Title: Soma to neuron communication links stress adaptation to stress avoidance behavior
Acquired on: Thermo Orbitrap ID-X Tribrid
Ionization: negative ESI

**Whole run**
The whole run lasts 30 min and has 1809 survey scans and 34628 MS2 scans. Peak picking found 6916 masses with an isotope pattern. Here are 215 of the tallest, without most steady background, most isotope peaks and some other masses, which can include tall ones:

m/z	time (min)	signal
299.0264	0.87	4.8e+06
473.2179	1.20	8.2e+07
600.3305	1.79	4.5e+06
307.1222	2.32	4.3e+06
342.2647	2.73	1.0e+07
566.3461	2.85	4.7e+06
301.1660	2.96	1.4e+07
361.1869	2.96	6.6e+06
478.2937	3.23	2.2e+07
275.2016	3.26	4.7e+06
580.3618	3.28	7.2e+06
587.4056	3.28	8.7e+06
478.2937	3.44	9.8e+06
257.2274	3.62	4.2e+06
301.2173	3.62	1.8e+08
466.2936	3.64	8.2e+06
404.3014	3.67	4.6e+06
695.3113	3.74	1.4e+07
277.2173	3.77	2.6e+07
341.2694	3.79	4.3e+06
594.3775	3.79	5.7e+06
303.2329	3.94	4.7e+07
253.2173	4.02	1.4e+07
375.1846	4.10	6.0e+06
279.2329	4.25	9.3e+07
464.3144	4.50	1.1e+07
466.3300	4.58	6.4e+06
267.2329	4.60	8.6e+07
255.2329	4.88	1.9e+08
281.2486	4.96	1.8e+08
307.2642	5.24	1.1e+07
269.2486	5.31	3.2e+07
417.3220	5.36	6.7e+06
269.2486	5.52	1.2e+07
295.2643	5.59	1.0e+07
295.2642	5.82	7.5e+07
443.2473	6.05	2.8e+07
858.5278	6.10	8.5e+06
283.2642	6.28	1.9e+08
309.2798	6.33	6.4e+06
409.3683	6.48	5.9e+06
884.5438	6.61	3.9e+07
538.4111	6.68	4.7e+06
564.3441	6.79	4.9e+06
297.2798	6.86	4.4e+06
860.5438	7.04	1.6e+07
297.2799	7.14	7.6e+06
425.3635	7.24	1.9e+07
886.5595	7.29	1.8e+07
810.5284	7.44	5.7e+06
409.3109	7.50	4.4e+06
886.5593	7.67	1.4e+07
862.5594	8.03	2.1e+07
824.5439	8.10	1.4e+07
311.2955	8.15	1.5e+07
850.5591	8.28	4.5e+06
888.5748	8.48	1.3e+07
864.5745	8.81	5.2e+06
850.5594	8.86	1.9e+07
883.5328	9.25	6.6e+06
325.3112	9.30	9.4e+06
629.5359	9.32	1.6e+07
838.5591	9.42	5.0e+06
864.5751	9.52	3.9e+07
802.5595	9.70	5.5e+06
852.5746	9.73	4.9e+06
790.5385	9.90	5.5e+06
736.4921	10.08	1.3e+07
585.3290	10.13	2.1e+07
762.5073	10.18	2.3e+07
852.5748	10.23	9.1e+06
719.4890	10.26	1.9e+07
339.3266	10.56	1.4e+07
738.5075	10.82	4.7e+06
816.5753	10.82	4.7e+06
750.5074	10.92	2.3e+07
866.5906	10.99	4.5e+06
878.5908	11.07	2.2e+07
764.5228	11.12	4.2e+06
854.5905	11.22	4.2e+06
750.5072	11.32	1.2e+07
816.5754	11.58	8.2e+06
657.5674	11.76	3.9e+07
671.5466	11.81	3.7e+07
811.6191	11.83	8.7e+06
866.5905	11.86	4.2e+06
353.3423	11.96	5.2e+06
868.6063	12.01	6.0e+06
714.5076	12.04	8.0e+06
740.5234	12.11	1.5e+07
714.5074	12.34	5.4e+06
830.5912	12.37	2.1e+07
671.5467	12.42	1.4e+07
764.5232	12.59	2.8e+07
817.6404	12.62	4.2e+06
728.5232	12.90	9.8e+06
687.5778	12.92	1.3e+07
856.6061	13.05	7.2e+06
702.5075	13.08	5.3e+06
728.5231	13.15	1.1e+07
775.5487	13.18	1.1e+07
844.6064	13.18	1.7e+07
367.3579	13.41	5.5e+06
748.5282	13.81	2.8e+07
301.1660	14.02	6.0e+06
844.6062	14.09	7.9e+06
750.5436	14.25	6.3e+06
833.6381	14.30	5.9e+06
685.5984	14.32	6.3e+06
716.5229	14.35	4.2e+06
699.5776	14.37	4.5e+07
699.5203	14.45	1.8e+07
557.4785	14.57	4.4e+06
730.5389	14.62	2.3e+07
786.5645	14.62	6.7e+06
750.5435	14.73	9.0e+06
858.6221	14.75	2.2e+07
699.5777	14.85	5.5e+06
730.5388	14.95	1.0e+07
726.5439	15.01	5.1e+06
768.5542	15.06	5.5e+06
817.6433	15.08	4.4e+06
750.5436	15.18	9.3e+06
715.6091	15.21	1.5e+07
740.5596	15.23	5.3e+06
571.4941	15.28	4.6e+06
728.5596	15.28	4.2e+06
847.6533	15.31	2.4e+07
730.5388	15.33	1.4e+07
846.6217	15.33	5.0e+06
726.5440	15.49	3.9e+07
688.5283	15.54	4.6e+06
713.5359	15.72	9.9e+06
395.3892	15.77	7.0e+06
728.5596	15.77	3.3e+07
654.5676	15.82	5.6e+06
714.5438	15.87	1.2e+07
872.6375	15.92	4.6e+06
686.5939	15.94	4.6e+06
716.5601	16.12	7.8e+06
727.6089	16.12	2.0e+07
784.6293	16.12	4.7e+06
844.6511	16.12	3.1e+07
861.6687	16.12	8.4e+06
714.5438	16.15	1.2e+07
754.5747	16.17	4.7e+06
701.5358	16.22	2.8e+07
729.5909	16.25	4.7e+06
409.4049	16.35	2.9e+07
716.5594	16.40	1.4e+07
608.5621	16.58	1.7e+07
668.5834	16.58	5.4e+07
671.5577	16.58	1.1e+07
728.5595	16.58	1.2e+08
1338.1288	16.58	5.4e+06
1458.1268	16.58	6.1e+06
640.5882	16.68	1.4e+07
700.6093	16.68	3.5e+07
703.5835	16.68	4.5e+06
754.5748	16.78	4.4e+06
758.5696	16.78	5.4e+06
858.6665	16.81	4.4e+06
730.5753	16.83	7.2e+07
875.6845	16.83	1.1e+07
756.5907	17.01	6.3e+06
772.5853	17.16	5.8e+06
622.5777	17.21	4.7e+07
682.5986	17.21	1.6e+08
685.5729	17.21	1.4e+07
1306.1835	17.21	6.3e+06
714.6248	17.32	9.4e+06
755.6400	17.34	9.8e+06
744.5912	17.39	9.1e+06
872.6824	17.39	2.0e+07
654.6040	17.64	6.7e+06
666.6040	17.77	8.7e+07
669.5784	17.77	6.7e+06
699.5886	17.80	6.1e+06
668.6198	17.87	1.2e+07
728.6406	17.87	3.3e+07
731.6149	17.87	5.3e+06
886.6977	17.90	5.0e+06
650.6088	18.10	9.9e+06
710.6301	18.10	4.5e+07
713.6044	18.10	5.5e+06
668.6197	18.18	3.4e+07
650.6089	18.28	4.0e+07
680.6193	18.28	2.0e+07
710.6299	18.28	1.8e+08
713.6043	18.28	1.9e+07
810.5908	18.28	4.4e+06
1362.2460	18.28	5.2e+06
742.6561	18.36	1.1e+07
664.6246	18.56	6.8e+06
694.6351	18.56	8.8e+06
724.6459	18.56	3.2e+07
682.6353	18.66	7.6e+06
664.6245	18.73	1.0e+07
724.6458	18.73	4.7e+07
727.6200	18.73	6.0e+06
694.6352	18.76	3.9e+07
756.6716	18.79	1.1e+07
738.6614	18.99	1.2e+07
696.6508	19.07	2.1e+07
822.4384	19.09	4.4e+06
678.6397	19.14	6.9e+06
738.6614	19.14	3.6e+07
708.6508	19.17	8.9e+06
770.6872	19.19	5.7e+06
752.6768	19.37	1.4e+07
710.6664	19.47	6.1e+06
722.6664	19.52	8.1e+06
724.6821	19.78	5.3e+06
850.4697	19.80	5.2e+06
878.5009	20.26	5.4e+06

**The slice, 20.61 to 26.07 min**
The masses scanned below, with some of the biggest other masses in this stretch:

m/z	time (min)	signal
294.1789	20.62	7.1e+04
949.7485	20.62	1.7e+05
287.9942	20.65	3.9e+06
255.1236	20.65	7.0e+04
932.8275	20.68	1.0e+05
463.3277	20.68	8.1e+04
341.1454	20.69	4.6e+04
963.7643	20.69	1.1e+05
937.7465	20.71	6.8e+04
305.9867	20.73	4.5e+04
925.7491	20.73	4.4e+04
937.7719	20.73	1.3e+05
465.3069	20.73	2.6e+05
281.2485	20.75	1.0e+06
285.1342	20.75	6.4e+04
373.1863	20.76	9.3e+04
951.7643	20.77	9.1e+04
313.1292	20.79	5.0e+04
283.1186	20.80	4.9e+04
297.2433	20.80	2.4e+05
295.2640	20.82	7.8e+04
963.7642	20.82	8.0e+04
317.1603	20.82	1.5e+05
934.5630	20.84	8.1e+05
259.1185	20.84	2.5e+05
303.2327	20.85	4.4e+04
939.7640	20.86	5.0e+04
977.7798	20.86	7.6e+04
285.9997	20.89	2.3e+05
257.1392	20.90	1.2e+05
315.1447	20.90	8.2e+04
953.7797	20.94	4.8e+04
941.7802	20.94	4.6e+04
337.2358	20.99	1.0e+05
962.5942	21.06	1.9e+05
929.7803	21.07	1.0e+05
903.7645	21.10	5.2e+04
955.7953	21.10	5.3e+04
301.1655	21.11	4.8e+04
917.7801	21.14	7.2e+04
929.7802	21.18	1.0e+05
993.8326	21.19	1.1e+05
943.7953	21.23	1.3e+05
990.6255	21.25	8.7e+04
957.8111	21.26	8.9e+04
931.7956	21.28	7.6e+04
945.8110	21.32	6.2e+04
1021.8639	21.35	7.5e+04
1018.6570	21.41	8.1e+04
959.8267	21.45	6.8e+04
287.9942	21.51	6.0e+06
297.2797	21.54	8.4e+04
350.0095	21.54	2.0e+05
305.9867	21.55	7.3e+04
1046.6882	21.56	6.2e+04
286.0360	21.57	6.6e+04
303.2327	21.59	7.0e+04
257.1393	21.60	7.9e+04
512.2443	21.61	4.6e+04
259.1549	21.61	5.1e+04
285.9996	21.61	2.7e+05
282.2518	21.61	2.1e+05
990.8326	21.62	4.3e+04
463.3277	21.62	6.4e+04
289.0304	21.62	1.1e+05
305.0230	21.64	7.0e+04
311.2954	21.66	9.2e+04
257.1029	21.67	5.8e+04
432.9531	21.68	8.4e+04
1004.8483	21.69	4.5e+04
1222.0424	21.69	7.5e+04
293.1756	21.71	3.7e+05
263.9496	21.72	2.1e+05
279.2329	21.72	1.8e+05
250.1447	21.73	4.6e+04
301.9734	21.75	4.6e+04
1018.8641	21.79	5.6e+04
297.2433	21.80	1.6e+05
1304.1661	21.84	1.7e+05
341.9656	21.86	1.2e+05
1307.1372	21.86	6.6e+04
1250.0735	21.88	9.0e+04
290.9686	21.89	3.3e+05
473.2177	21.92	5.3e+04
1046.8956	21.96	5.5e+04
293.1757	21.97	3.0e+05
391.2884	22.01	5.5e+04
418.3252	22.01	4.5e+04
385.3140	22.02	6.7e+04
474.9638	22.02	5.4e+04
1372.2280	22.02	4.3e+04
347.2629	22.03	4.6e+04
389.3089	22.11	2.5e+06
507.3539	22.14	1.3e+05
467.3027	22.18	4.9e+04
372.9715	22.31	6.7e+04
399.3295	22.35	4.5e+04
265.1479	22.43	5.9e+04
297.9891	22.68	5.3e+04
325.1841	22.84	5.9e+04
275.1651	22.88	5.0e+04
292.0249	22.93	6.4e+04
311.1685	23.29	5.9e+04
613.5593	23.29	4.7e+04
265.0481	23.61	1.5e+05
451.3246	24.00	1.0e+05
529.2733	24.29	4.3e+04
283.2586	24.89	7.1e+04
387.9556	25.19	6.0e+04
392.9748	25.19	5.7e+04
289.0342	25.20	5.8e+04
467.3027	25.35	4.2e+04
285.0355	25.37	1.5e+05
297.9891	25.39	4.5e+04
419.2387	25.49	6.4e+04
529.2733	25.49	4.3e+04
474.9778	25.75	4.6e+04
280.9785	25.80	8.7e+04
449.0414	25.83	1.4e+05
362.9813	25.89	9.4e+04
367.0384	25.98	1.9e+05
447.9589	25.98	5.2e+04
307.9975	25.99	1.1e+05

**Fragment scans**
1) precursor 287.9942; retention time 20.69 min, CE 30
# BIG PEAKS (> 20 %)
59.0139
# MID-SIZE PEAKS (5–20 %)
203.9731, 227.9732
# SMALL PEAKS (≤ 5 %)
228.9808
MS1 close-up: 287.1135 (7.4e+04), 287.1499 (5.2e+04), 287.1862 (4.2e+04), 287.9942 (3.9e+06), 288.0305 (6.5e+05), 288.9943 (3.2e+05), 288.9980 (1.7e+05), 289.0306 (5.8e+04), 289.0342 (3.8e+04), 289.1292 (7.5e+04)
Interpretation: Losses from the precursor: C2H4O2 to 227.9732. Tentative formulas, best first: C8H8N3O5P2- 0.57. The first would be C8H9N3O5P2 as [M-H]-. Under C8H8N3O5P2-: assigned product ions: 227.9732 C6H4N3O3P2-, 203.9731 C4H4N3O3P2-, 59.0139 C2H3O2-. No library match.

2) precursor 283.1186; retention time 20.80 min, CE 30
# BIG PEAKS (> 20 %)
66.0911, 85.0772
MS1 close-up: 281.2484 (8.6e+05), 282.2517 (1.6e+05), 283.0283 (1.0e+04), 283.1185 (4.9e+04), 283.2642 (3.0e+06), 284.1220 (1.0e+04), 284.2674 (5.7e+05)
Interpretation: Best ion formula, uncertain: C14H19O6-. Another ion of the same compound would help confirm this. The spectrum may be mixed.

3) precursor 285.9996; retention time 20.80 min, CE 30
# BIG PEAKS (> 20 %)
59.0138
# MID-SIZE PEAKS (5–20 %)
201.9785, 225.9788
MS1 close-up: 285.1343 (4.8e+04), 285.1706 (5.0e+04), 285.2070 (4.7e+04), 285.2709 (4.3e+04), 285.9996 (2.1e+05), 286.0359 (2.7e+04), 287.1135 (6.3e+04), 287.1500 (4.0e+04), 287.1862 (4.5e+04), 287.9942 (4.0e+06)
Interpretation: Losses from the precursor: C2H4O2 to 225.9788. Tentative formulas, best first: C6H10ClN3O6P- 0.15; C5H10N3O7P2- 0.10; C7H10Cl2N3O5- 0.10. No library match.

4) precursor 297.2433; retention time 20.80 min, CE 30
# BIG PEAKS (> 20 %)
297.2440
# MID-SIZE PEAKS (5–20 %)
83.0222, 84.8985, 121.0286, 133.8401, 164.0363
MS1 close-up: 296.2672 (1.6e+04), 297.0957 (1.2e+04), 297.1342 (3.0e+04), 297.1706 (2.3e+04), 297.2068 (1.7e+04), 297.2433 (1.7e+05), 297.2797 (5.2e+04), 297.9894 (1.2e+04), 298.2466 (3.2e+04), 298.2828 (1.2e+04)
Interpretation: Best ion formula, uncertain: C18H33O3-.

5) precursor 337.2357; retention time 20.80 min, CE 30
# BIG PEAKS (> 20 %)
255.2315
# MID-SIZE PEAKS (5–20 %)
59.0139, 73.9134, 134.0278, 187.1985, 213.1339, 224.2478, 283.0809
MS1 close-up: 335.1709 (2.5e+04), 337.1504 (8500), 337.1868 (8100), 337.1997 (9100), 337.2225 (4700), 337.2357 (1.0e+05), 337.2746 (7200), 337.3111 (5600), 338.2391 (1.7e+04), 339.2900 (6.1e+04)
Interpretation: No confident formula. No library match.

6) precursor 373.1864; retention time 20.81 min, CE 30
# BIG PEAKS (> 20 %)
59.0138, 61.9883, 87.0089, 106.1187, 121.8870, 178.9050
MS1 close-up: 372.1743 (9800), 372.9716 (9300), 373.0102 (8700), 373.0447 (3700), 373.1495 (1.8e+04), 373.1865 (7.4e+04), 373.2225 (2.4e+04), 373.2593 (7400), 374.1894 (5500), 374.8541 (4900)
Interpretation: Best ion formula, uncertain: C18H29O8-. A better scan would help confirm this. Some main peaks are unassigned, so the spectrum may be mixed.

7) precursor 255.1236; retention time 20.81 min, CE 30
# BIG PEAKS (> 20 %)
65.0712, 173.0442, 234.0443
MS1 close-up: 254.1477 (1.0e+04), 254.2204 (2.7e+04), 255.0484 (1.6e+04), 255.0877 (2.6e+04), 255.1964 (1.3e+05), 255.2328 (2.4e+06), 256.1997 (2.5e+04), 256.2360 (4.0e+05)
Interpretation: Ion formula C13H19O5-; adduct and structure open. A better scan would help confirm this. The spectrum may be mixed.

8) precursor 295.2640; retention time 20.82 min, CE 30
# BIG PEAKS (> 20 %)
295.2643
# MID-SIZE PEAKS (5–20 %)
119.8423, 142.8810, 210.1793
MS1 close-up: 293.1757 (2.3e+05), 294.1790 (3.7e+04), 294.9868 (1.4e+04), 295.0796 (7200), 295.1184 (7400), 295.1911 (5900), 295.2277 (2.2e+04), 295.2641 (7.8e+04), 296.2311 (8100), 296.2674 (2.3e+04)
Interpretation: Ion formula C19H35O2-; adduct and structure open. A better scan would help confirm this.

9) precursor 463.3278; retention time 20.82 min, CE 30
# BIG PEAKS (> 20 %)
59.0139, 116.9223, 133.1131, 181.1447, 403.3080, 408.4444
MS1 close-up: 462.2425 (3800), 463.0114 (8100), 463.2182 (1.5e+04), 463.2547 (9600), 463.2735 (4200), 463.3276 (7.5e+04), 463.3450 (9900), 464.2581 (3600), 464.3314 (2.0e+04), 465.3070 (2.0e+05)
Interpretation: Ion formula C24H47O8-; adduct and structure open. A better scan would help confirm this.

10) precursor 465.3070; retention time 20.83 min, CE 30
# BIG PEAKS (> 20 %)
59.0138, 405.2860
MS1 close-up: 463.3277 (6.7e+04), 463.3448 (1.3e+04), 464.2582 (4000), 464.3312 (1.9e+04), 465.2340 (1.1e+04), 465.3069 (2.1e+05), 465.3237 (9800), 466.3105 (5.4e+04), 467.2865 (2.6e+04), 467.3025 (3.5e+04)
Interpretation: Losses from the precursor: C2H4O2 to 405.2860. Tentative formulas, best first: C23H45O9- 0.86. Under C23H45O9-: assigned ions: 405.2860 C21H41O7-, 59.0138 C2H3O2-. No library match.

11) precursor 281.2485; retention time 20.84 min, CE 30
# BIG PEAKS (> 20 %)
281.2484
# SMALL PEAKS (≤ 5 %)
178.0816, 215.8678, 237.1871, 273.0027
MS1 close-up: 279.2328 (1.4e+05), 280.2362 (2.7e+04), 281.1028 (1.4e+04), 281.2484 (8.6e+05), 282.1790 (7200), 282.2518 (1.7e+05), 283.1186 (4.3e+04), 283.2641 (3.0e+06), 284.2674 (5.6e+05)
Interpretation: Best ion formula, uncertain: C18H33O2-.

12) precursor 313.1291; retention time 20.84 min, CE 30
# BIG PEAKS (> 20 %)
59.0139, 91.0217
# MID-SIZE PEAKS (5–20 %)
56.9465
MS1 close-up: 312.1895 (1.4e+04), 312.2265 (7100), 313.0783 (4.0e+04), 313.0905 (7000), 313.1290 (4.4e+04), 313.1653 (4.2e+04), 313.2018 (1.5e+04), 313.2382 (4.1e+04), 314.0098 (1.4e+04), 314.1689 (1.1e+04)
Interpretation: Ion formula C15H21O7-; adduct and structure open. Another ion of the same compound would help confirm this. Some main peaks are unassigned, so the spectrum may be mixed. The spectrum may be mixed.

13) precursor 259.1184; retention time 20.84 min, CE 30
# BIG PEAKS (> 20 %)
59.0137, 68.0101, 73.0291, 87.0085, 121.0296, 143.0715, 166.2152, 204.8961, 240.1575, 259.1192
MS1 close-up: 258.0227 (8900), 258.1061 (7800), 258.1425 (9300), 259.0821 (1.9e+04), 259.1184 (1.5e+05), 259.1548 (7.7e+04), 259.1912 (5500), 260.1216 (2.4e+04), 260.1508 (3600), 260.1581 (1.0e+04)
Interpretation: Best ion formula, uncertain: C12H19O6-. (p = 0.84).
Peak formulas, by exact mass:
  259.1192 precursor
  143.0715 C7H11O3- (C5H8O3 lost)
  121.0296 C7H5O2-
  87.0085 C3H3O3- (C9H16O3 lost)
  73.0291 C3H5O2- (C9H14O4 lost)
  59.0137 C2H3O2-

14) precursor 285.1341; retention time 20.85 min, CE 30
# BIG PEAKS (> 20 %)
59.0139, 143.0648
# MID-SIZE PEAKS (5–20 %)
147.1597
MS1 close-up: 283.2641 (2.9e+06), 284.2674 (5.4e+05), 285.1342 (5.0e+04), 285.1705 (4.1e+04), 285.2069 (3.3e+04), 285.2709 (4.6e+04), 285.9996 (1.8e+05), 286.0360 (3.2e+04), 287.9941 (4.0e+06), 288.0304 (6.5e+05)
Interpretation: Best ion formula, uncertain: C14H21O6-. (p = 0.85) The spectrum may be mixed.
Peak formulas, by exact mass:
  59.0139 C2H3O2-

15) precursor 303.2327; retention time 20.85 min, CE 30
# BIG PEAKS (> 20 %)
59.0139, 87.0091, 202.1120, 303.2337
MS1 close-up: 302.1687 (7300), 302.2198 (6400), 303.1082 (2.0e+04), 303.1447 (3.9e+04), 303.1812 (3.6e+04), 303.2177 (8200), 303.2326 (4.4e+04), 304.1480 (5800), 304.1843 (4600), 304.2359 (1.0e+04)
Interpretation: Ion C20H31O2-, likely [M-H]- of C20H32O2; structure open. (p = 0.73) The spectrum may be mixed.
Peak formulas, by exact mass:
  303.2337 precursor
  59.0139 C2H3O2-

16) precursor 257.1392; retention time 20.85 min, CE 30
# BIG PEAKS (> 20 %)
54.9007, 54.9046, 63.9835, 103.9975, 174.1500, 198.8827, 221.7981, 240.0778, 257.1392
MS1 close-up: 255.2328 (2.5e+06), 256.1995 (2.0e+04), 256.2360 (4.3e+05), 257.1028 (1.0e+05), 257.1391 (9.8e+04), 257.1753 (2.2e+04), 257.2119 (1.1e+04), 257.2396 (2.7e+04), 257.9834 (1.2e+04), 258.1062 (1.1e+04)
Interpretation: Ion formula C13H21O5-; adduct and structure open. A better scan would help confirm this. Some main peaks are unassigned, so the spectrum may be mixed. The spectrum may be mixed.

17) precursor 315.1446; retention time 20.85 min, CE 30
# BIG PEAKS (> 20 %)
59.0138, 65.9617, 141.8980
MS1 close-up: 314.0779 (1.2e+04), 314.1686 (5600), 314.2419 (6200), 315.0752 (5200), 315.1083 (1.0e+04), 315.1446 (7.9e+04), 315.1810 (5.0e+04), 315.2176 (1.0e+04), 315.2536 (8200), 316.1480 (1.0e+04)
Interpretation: Best ion formula, uncertain: C15H23O7-. (p = 0.83) The spectrum may be mixed.
Peak formulas, by exact mass:
  59.0138 C2H3O2-

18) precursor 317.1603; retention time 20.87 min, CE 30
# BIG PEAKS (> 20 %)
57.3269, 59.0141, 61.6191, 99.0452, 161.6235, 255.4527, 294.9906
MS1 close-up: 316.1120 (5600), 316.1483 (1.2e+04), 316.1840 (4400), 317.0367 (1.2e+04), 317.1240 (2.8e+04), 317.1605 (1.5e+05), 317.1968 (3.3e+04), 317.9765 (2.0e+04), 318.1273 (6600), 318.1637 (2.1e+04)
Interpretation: Ion formula C15H25O7-; adduct and structure open. Some main peaks are unassigned, so the spectrum may be mixed.

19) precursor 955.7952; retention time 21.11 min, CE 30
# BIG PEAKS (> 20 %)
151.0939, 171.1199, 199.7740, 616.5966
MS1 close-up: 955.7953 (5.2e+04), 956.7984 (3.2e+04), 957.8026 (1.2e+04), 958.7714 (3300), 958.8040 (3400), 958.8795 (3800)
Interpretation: Best ion formula, uncertain: C60H107O8-. A better scan would help confirm this. Some main peaks are unassigned, so the spectrum may be mixed.

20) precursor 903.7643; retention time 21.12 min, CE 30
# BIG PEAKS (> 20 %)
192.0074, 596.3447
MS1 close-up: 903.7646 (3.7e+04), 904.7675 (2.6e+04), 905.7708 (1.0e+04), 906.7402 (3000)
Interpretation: Best ion formula, uncertain: C56H103O8-. A better scan would help confirm this. (p = 0.83)

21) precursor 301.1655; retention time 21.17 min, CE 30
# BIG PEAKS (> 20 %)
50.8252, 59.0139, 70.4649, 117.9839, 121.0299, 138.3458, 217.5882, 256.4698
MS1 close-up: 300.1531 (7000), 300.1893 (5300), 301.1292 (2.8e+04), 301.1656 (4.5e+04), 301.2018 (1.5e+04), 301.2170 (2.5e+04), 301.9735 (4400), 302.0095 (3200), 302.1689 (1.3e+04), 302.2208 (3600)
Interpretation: Ion formula C15H25O6-; adduct and structure open. Some main peaks are unassigned, so the spectrum may be mixed. The spectrum may be mixed.

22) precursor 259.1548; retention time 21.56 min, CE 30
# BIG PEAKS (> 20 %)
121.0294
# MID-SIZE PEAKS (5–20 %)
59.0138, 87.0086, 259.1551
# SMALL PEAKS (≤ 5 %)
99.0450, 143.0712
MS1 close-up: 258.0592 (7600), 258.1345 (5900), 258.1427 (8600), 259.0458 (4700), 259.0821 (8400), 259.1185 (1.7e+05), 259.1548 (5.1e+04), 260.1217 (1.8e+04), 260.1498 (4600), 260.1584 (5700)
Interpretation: Best ion formula, uncertain: C13H23O5-. (p = 0.88) The spectrum may be mixed.
Peak formulas, by exact mass:
  259.1551 precursor
  143.0712 C7H11O3- (C6H12O2 lost)
  121.0294 C7H5O2-
  99.0450 C5H7O2- (C8H16O3 lost)
  87.0086 C3H3O3- (C10H20O2 lost)
  59.0138 C2H3O2-

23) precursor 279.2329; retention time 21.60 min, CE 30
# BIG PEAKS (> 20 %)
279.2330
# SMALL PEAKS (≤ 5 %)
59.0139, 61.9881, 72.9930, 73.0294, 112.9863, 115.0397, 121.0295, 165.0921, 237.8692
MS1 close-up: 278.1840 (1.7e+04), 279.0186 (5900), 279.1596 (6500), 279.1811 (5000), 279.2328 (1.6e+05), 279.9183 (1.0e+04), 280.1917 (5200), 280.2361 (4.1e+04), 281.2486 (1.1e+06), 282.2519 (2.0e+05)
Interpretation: Ion formula C18H31O2-; adduct and structure open.

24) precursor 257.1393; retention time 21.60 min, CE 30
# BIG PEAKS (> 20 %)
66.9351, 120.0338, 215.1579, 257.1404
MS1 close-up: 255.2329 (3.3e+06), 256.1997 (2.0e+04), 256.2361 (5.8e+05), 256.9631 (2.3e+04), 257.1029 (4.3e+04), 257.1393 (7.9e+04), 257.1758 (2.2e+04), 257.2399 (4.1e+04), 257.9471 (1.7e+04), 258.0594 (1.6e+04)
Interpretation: Ion formula C13H21O5-; adduct and structure open. A better scan would help confirm this. The spectrum may be mixed.

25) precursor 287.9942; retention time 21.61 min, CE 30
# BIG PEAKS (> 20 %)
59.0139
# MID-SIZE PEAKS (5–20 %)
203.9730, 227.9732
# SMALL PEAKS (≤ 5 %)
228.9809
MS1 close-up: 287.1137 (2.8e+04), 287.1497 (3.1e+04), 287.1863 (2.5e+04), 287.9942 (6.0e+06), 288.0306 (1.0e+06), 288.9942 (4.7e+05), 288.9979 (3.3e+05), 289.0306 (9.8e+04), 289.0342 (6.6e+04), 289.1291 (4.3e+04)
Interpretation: Losses from the precursor: C2H4O2 to 227.9732. Tentative formulas, best first: C8H8N3O5P2- 0.61; C6H11NO8PS- 0.14. The first would be C8H9N3O5P2 as [M-H]-. Under C8H8N3O5P2-: peaks explained: 227.9732 C6H4N3O3P2-, 203.9730 C4H4N3O3P2-, 59.0139 C2H3O2-. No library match.

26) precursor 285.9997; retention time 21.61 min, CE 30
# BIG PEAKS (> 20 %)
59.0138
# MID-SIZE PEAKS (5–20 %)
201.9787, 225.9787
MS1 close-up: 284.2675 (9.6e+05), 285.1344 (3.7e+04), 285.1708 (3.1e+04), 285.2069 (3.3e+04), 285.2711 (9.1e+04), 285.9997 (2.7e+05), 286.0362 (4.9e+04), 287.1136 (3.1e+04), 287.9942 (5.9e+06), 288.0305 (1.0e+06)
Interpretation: Losses from the precursor: C2H4O2 to 225.9787. Tentative formulas, best first: C6H10ClN3O6P- 0.17; C5H10N3O7P2- 0.13; C7H10Cl2N3O5- 0.10. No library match.

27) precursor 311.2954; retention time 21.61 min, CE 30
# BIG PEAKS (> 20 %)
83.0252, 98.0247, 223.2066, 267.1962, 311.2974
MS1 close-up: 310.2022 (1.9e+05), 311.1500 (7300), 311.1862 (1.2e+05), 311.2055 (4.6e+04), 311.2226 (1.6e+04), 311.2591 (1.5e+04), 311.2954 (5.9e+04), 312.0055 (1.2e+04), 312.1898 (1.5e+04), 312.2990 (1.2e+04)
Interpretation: Ion C20H39O2-, likely [M-H]- of C20H40O2; structure open. The spectrum may be mixed.

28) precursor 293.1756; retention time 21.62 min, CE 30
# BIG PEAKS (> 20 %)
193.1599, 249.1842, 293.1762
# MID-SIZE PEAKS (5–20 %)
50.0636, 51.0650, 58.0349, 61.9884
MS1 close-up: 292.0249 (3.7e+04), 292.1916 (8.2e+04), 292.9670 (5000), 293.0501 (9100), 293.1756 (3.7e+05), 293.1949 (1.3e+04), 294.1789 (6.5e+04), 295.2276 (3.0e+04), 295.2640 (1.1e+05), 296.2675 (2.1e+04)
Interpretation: Ion C17H25O4-, likely [M-H]- of C17H26O4; structure open. A better scan would help confirm this. (p = 0.76).
Ranked candidates for C17H26O4 [M-H]-:
  CC(C(=O)O)C(=O)OC1(C(C)C)C2CC3CC(C2)CC1C3 (0.16)
  CC(C(=O)O)C(=O)OC1(C(C)C)CC2CC1C1CCCC21 (0.07)
  CC(C(=O)O)C(=O)OC(C)(C)C1CC2CC1C1CCCC21 (0.03)
  CC(C(=O)O)C(=O)OC(C)(C)C12CC3CC(CC(C3)C1)C2 (0.03)
  other (0.71)
Peak formulas, by exact mass:
  293.1762 precursor
  193.1599 C13H21O- (C4H4O3 lost)

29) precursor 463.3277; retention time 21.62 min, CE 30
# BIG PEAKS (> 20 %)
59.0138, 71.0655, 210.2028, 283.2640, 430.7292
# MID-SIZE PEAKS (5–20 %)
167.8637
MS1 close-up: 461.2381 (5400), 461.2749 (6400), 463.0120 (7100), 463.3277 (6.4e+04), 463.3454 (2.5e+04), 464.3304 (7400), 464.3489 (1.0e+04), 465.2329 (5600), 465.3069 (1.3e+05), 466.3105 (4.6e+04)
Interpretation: Best ion formula, uncertain: C24H47O8-. A better scan would help confirm this. (p = 0.71).
Peak formulas, by exact mass:
  283.2640 C18H35O2- (C6H12O6 lost)
  59.0138 C2H3O2-

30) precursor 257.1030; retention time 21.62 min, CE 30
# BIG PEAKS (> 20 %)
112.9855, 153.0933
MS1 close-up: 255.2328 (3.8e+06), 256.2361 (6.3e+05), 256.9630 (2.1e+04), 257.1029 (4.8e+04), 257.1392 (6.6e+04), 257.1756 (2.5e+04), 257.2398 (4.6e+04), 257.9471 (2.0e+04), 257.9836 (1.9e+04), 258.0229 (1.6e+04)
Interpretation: Ion formula C12H17O6-; adduct and structure open. A better scan would help confirm this. The spectrum may be mixed.

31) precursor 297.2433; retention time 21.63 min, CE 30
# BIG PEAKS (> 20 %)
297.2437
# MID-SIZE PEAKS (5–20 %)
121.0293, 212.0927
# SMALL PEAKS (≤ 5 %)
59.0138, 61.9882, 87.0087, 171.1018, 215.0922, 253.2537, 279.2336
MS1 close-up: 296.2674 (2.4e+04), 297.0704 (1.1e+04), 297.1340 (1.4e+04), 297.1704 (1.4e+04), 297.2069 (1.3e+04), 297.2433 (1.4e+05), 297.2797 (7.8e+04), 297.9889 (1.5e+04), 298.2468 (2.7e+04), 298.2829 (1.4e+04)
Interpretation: Ion formula C18H33O3-; adduct and structure open. The spectrum may be mixed.

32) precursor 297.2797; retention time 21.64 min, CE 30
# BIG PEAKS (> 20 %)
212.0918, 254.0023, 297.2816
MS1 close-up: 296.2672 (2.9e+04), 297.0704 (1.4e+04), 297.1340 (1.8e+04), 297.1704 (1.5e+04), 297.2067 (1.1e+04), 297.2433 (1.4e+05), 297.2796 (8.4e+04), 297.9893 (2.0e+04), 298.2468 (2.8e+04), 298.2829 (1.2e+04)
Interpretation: Best ion formula, uncertain: C19H37O2-. A better scan would help confirm this. The spectrum may be mixed.

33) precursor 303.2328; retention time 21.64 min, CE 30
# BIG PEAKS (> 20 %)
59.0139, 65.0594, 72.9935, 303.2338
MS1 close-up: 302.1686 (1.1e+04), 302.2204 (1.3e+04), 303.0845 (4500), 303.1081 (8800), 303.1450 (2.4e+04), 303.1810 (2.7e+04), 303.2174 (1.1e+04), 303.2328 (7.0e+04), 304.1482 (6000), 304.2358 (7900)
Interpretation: Ion formula C20H31O2-; adduct and structure open. A better scan would help confirm this. The spectrum may be mixed.

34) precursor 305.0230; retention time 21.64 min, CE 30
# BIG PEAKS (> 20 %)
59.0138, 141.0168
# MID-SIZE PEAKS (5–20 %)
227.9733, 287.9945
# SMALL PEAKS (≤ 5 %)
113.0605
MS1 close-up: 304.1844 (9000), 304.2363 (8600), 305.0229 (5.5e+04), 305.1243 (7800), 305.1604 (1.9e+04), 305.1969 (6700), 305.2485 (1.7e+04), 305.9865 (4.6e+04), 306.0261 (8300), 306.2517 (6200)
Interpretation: Reads as salt cluster ion (C8H12O8Na3-). (p = 0.97) The spectrum may be mixed.

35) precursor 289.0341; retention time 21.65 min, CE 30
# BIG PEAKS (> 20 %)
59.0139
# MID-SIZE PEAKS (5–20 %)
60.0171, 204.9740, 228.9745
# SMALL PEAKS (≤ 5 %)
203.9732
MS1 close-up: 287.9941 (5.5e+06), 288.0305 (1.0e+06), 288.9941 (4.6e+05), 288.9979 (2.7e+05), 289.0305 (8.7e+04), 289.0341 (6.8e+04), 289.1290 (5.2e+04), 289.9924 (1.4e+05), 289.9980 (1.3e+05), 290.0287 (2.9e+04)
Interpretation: No confident formula. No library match. The spectrum may be mixed.

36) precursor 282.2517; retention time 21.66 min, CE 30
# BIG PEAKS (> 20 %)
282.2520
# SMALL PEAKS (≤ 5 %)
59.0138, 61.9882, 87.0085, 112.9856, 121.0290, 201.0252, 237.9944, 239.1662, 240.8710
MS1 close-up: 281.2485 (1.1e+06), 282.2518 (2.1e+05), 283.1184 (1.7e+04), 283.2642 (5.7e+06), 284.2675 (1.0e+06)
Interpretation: No confident formula. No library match.

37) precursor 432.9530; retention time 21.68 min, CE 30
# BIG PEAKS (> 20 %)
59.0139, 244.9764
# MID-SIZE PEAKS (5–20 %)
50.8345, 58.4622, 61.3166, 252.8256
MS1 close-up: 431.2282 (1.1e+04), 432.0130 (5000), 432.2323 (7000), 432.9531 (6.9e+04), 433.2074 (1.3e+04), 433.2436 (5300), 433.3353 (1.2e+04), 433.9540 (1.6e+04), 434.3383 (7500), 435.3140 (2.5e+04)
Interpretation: Reads as inorganic or metal-containing ion. A better scan would help confirm this. (p = 0.78)

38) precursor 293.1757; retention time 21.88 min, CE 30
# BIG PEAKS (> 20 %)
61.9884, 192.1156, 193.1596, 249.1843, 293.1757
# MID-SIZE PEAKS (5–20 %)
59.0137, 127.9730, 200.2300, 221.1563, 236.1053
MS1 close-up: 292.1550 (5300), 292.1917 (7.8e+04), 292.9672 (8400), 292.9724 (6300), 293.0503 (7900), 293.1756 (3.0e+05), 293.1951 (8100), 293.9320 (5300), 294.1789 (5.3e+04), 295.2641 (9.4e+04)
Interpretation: Ion formula C17H25O4-; adduct and structure open. A better scan would help confirm this. (p = 0.97).
Peak formulas, by exact mass:
  293.1757 precursor
  236.1053 C13H16O4-•
  193.1596 C13H21O- (C4H4O3 lost)
  192.1156 C12H16O2-•
  59.0137 C2H3O2-

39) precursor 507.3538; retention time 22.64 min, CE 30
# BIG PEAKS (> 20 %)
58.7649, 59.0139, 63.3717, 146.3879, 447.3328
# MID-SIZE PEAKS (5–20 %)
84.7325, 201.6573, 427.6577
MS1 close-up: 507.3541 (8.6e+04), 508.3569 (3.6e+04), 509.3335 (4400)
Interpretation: Best ion formula, uncertain: C26H51O9-. (p = 0.63).
Peak formulas, by exact mass:
  447.3328 C24H47O7- (C2H4O2 lost)
  59.0139 C2H3O2-

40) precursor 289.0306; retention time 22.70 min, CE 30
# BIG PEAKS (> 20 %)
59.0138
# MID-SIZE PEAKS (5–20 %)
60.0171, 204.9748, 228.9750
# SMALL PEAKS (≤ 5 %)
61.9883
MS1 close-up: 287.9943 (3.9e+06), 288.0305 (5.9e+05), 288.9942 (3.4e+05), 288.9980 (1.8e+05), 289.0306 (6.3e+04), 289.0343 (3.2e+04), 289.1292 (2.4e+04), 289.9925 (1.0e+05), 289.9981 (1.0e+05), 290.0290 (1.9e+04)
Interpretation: Tentative formulas, best first: C9H9N2O9- 0.15. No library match. The spectrum may be mixed.

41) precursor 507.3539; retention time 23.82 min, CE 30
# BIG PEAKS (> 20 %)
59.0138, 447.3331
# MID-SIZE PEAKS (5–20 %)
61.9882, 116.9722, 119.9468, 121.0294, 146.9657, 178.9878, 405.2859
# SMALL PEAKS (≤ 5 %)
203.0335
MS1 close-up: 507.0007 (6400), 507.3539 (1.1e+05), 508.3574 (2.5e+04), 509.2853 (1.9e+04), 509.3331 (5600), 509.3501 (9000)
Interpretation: Losses from the precursor: C2H4O2 to 447.3331. No confident formula. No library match.

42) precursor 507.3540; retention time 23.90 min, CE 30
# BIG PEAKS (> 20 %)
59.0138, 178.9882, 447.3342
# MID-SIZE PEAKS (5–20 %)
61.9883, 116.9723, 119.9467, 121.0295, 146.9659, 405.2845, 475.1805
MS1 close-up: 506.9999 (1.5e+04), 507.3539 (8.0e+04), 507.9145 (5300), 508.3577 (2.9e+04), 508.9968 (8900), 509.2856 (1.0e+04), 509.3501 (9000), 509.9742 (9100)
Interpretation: Losses from the precursor: C2H4O2 to 447.3342. No confident formula. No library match.

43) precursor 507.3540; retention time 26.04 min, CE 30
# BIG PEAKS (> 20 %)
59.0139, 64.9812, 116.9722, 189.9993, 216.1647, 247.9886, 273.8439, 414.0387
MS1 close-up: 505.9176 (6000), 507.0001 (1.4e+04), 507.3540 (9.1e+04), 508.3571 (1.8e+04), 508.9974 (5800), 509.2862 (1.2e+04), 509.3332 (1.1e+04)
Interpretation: Tentative formulas, best first: C26H51O9- 0.28. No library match.

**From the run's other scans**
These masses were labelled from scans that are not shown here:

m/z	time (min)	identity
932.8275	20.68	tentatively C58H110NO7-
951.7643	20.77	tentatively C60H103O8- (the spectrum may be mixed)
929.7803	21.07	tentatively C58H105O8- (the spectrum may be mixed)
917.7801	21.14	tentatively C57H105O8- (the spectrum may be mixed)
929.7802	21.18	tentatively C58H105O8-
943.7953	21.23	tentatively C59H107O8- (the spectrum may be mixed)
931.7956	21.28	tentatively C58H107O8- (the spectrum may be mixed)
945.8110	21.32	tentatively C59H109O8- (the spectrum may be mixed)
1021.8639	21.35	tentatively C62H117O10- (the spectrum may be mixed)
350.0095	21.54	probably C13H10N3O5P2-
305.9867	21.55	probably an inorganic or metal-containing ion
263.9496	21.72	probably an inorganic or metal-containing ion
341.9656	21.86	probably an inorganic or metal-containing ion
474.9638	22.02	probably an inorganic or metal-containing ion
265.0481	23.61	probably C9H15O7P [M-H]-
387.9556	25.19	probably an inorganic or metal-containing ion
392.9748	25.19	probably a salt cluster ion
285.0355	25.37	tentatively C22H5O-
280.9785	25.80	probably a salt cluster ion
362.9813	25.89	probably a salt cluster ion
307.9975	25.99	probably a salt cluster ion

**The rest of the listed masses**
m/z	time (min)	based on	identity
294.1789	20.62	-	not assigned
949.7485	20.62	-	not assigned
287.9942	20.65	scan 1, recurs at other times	not assigned (perhaps background, or a peak's tail)
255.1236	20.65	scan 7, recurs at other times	probably C13H19O5- (the spectrum may be mixed) (perhaps background, or a peak's tail)
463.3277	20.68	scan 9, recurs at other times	probably C24H47O8- (perhaps background, or a peak's tail)
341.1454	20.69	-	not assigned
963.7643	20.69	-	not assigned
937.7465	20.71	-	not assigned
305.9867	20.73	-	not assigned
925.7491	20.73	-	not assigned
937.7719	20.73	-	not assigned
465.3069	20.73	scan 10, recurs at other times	not assigned (perhaps background, or a peak's tail)
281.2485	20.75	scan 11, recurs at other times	tentatively C18H33O2- (perhaps background, or a peak's tail)
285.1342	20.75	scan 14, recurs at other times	tentatively C14H21O6- (the spectrum may be mixed) (perhaps background, or a peak's tail)
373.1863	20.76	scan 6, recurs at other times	tentatively C18H29O8- (the spectrum may be mixed) (perhaps background, or a peak's tail)
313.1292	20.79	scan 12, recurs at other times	probably C15H21O7- (the spectrum may be mixed) (perhaps background, or a peak's tail)
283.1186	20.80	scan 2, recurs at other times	tentatively C14H19O6- (the spectrum may be mixed) (perhaps background, or a peak's tail)
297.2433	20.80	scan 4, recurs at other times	tentatively C18H33O3- (perhaps background, or a peak's tail)
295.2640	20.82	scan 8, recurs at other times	probably C19H35O2- (perhaps background, or a peak's tail)
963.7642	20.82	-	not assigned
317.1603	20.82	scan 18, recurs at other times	probably C15H25O7- (the spectrum may be mixed) (perhaps background, or a peak's tail)
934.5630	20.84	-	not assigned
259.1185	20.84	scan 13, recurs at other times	tentatively C12H19O6- (perhaps background, or a peak's tail)
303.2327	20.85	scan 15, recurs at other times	probably C20H32O2 [M-H]- (the spectrum may be mixed) (perhaps background, or a peak's tail)
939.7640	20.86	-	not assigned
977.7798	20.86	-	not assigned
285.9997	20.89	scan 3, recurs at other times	not assigned (perhaps background, or a peak's tail)
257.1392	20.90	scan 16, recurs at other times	probably C13H21O5- (the spectrum may be mixed) (perhaps background, or a peak's tail)
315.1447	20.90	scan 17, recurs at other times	tentatively C15H23O7- (the spectrum may be mixed) (perhaps background, or a peak's tail)
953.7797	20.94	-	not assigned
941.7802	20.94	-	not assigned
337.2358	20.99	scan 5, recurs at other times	not assigned (perhaps background, or a peak's tail)
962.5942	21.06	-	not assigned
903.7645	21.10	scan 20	tentatively C56H103O8-
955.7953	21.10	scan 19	tentatively C60H107O8- (the spectrum may be mixed)
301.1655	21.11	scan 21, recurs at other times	probably C15H25O6- (the spectrum may be mixed) (perhaps background, or a peak's tail)
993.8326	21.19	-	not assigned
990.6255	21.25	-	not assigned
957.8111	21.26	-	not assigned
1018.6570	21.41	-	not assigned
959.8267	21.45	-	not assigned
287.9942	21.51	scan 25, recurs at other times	not assigned (perhaps background, or a peak's tail)
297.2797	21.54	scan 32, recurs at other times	tentatively C19H37O2- (the spectrum may be mixed) (perhaps background, or a peak's tail)
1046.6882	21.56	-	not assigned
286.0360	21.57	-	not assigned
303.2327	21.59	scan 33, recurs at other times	probably C20H31O2- (the spectrum may be mixed) (perhaps background, or a peak's tail)
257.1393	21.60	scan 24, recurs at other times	probably C13H21O5- (the spectrum may be mixed) (perhaps background, or a peak's tail)
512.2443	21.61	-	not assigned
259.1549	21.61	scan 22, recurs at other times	tentatively C13H23O5- (the spectrum may be mixed) (perhaps background, or a peak's tail)
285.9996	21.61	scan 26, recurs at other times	not assigned (perhaps background, or a peak's tail)
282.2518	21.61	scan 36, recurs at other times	not assigned (perhaps background, or a peak's tail)
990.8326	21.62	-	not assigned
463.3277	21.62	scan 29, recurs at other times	tentatively C24H47O8- (perhaps background, or a peak's tail)
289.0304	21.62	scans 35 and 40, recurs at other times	not assigned (perhaps background, or a peak's tail)
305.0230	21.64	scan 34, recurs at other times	probably a salt cluster ion (perhaps background, or a peak's tail)
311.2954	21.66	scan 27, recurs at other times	probably C20H40O2 [M-H]- (the spectrum may be mixed) (perhaps background, or a peak's tail)
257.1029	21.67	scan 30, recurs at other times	probably C12H17O6- (the spectrum may be mixed) (perhaps background, or a peak's tail)
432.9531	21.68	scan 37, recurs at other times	probably an inorganic or metal-containing ion (perhaps background, or a peak's tail)
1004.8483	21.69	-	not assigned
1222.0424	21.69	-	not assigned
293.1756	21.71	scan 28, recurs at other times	probably C17H26O4 [M-H]- (perhaps background, or a peak's tail)
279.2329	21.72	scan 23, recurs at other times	probably C18H31O2- (perhaps background, or a peak's tail)
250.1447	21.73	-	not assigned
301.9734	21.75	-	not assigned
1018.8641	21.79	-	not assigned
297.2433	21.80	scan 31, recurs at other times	probably C18H33O3- (the spectrum may be mixed) (perhaps background, or a peak's tail)
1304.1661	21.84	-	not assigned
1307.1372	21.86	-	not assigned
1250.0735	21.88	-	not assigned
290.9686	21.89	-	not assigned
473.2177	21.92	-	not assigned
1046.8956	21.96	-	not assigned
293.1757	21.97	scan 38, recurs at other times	probably C17H25O4- (perhaps background, or a peak's tail)
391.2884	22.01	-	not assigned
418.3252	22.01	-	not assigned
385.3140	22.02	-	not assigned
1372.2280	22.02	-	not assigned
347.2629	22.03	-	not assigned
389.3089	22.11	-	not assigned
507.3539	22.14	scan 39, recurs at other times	tentatively C26H51O9- (perhaps background, or a peak's tail)
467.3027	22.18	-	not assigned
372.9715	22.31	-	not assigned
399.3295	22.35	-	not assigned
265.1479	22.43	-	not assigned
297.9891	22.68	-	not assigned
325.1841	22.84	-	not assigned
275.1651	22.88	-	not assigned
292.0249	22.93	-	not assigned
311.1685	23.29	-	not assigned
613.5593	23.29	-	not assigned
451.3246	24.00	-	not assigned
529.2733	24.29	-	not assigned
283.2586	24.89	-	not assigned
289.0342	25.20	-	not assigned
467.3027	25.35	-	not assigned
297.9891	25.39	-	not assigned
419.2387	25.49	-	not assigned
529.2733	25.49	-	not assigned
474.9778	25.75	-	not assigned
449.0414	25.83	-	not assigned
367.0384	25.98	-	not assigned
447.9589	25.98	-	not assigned